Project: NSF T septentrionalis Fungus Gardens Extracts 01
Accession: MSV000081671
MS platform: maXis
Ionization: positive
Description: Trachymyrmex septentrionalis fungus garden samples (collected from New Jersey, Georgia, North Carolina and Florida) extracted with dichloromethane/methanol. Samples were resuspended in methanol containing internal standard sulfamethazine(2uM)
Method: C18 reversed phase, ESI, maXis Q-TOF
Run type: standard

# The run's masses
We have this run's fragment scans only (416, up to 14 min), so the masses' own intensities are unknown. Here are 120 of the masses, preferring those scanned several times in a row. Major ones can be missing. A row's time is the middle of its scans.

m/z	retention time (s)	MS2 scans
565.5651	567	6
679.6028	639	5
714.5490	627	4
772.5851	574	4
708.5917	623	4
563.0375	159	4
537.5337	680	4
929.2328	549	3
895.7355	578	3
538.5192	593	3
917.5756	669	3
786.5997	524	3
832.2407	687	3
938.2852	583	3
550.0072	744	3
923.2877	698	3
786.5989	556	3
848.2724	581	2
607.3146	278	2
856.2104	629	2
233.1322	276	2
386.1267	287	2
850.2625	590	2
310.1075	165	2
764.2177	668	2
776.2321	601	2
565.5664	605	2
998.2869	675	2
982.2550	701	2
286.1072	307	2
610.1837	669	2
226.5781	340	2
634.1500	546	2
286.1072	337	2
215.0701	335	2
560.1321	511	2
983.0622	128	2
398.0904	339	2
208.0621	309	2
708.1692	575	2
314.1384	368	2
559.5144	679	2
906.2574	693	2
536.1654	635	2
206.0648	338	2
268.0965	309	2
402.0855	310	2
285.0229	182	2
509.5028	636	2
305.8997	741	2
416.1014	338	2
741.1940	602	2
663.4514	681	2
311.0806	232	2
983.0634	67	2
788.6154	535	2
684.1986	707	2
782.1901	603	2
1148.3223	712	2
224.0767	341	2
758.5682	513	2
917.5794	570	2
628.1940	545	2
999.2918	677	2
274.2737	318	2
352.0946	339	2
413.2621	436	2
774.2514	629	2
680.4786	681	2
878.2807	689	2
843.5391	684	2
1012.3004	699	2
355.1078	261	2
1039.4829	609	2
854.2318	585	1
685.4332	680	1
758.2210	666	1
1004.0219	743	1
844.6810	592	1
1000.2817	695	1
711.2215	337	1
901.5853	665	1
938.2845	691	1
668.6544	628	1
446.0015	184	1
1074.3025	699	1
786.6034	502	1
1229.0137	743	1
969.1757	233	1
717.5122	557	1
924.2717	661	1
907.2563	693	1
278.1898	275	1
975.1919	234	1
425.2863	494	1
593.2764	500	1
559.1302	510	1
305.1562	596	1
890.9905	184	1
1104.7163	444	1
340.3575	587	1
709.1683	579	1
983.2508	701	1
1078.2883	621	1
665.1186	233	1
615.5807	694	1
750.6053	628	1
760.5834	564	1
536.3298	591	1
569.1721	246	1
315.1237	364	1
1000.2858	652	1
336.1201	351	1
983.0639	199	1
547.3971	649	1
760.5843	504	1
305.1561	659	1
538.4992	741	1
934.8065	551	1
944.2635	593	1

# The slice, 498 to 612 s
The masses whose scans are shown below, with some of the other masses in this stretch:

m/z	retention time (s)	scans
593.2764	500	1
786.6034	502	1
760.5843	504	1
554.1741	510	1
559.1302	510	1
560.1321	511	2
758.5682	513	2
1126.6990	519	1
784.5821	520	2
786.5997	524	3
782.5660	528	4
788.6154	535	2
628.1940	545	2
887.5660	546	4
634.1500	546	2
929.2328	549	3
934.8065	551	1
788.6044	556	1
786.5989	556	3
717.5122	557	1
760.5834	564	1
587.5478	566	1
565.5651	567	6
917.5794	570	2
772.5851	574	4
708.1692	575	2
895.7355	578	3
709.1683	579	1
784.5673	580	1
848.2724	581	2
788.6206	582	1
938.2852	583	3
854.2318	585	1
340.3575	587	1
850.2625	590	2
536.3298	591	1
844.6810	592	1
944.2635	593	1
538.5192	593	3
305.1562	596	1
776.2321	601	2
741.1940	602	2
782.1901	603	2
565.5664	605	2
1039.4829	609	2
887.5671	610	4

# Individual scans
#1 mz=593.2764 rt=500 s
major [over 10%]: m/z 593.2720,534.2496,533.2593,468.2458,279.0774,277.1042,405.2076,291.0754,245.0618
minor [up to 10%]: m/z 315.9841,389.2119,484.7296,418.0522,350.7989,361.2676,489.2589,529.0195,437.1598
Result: Best ion formula, uncertain: C35H37N4O5+. This scan alone may not settle the call.

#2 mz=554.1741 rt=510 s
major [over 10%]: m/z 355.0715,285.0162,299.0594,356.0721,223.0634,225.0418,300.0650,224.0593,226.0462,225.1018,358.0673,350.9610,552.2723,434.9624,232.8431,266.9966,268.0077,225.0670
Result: Reads as siloxane background ion. This scan alone may not settle the call. (p = 0.85)

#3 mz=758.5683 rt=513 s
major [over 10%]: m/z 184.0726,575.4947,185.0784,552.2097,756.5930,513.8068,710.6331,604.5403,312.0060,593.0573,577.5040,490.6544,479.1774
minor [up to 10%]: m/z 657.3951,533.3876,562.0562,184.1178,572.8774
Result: Lipid: PC 34:2 (C42H80NO8P, [M+H]+). Only the total of carbons and double bonds is known.
Peak assignments:
  604.5403 C35H75NO4P+ (loss of C7H6O4)
  184.0726 C5H15NO4P+

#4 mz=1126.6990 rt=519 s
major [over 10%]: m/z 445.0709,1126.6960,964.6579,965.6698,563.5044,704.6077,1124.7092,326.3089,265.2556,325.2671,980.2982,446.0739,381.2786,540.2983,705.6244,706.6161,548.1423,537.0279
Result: Tentatively MIPC-D (C24), CCCCCCCCCCCCCCCCCCCCCC(O)C(O)C(=O)NC(COP(=O)(O)OC1C(O)C(O)C(O)C(O)C1OC1OC(CO)C(O)C(O)C1O)C(O)C(O)CCCCCCCCCCCCCC or a related isomer (C54H106NO19P, [M+Na]+). This ion alone may not settle the call. (p = 0.51).
Peak assignments:
  1126.6960 precursor
  706.6161 C40H84NO8+
  381.2786 C26H37O2+

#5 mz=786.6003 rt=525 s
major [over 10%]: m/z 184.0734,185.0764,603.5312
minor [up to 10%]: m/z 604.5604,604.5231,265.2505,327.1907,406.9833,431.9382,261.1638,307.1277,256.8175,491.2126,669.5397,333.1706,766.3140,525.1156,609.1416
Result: PC 36:2, C44H84NO8P, [M+H]+; phosphatidylcholine by its class-specific fragments.
Peak assignments:
  669.5397 C36H78O8P+ (loss of C8H7N)
  603.5312 C39H71O4+ (loss of C5H14NO4P)
  333.1706 C19H25O5+
  261.1638 C20H21+
  184.0734 C5H15NO4P+

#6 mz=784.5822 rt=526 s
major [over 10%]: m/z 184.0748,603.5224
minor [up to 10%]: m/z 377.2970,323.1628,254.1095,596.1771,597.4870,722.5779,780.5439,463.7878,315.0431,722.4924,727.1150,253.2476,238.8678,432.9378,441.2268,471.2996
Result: Likely the lipid PC 36:3 (C44H82NO8P, [M+H]+). (p = 0.74).
Peak assignments:
  603.5224 C38H69NO4+•
  184.0748 C12H10NO+

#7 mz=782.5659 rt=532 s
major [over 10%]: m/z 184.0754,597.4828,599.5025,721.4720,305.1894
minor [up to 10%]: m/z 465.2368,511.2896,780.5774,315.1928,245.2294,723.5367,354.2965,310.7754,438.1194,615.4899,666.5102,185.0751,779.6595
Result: Ion formula C42H82NNaO8P+; adduct and structure open. (p = 0.97). Class: Glycerophospholipids. This ion alone may not settle the call.
Peak assignments:
  354.2965 C19H41NNaO3+
  305.1894 C22H25O+
  184.0754 C12H10NO+

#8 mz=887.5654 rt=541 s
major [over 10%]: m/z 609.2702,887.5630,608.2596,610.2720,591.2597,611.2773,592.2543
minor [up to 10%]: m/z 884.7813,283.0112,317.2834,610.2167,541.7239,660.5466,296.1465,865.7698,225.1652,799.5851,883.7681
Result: Likely formula C55H74N4O6 ([M+H]+, ion C55H75N4O6+). (p = 0.74). Class: Tetrapyrroles and derivatives.
Chance of each structure for C55H74N4O6 [M+H]+:
  Bacteriochlorophyll B, CC=C1c2cc3[nH]c4c(c3C)C(=O)C(C(=O)OC)c4c3nc(cc4[nH]c(cc(n2)C1C)c(C(C)=O)c4C)C(C)C3CCC(=O)OCC=C(C)CCCC(C)CCCC(C)CCCC(C)C: 0.19
  C=Cc1c2[nH]c(c1C)C=C1NC(=C3c4[nH]c(c(C)c4C(=O)C3C(=O)OC)C=c3[nH]c(c(C=O)c3CC)=C2)C(CCC(=O)OCC=C(C)CCCC(C)CCCC(C)CCCC(C)C)C1C: 0.06
  C=Cc1c(C)c2cc3nc(c4c5[nH]c(cc6nc(cc1[nH]2)C(CO)=C6CC)c(C)c5C(O)=C4C(=O)OC)C(CCC(=O)OCC=C(C)CCCC(C)CCCC(C)CCCC(C)C)C3C: 0.03
  something else: 0.72
Peak assignments:
  887.5630 precursor
  799.5851 C53H75N4O2+ (loss of C2O4)
  609.2702 C35H37N4O6+
  608.2596 C35H36N4O6+•
  592.2543 C36H36N2O6+•
  591.2597 C35H35N4O5+
  317.2834 C22H37O+

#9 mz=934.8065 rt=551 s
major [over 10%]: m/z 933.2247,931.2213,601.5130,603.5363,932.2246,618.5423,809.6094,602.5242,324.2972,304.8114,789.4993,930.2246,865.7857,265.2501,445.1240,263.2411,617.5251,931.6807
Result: Best ion formula, uncertain: C57H108NO8+. This scan alone may not settle the call. Some main peaks are unassigned, so the spectrum may be mixed.

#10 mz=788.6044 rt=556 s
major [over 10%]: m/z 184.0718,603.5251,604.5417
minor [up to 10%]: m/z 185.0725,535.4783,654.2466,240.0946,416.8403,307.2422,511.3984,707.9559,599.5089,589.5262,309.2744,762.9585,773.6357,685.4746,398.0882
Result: Best ion formula, uncertain: C44H85NO8P+. The selected precursor is its M+2 isotope peak. (p = 0.71)

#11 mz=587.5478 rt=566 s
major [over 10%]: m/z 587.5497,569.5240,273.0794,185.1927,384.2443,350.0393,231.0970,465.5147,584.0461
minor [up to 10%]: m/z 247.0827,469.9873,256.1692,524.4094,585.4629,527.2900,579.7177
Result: Ion formula C36H72N2NaO2+; adduct and structure open. This ion alone may not settle the call.

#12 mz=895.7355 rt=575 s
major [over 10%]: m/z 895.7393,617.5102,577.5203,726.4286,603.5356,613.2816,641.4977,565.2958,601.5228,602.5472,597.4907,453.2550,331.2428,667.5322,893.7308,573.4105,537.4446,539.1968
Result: Best ion formula, uncertain: C55H100NaO7+. This ion alone may not settle the call.

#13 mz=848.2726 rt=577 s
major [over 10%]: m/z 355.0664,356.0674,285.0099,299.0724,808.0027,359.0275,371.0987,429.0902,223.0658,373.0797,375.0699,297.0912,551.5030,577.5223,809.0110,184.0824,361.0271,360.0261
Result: Reads as siloxane background ion. This scan alone may not settle the call. (p = 0.93)

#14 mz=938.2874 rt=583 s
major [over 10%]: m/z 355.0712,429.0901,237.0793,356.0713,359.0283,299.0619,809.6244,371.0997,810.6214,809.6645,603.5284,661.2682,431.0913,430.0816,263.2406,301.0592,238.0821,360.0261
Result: Reads as siloxane background ion. (p = 0.95)

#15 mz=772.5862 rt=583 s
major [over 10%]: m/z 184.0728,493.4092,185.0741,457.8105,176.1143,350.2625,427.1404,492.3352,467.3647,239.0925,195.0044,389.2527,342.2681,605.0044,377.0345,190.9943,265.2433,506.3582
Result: Best ion formula, uncertain: C43H83NO8P+.

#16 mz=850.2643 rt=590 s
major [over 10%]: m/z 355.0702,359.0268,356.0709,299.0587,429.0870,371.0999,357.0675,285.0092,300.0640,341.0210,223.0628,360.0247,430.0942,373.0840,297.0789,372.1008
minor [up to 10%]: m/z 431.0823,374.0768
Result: Reads as siloxane background ion. (p = 0.95)

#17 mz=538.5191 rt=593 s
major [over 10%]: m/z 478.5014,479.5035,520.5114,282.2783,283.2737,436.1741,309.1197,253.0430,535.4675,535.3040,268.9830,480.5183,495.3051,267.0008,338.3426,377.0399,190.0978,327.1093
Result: Best ion formula, uncertain: C34H68NO3+.

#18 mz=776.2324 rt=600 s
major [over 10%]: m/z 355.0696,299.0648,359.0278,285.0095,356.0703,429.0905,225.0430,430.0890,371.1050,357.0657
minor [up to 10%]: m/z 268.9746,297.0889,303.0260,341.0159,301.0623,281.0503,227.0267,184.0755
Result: Reads as siloxane background ion. (p = 0.95)

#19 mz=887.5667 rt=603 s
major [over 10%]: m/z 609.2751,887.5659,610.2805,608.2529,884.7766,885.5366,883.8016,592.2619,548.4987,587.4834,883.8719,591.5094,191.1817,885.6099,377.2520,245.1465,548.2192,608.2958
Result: Best ion formula, uncertain: C55H75N4O6+.

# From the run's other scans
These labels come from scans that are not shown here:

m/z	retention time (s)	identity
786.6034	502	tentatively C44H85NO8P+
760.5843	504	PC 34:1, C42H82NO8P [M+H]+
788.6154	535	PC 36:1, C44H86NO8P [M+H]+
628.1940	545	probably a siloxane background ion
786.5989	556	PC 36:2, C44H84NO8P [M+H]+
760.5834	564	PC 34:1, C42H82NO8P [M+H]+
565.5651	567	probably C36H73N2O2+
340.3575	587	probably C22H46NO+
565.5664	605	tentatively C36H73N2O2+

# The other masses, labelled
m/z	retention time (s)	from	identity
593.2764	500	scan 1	tentatively C35H37N4O5+
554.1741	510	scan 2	probably a siloxane background ion
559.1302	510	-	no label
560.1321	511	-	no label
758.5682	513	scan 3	PC 34:2, C42H80NO8P [M+H]+
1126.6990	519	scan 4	tentatively MIPC-D (C24) or an isomer, C54H106NO19P [M+Na]+
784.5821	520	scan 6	likely PC 36:3, C44H82NO8P [M+H]+
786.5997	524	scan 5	PC 36:2, C44H84NO8P [M+H]+
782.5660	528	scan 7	probably C42H82NNaO8P+
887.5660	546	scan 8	probably C55H74N4O6 [M+H]+
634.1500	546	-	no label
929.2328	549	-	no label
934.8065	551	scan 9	tentatively C57H108NO8+ (the spectrum may be mixed)
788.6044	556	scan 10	perhaps an isotope peak of C44H85NO8P+
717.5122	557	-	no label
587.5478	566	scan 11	probably C36H72N2NaO2+
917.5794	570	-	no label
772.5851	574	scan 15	tentatively C43H83NO8P+
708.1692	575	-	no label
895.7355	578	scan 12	tentatively C55H100NaO7+
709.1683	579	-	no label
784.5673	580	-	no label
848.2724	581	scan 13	probably a siloxane background ion
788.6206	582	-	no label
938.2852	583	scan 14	probably a siloxane background ion
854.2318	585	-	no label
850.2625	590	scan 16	probably a siloxane background ion
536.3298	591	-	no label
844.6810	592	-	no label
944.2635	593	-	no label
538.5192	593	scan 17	tentatively C34H68NO3+
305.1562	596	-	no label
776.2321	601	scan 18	probably a siloxane background ion
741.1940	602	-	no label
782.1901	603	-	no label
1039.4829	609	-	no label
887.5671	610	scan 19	tentatively C55H75N4O6+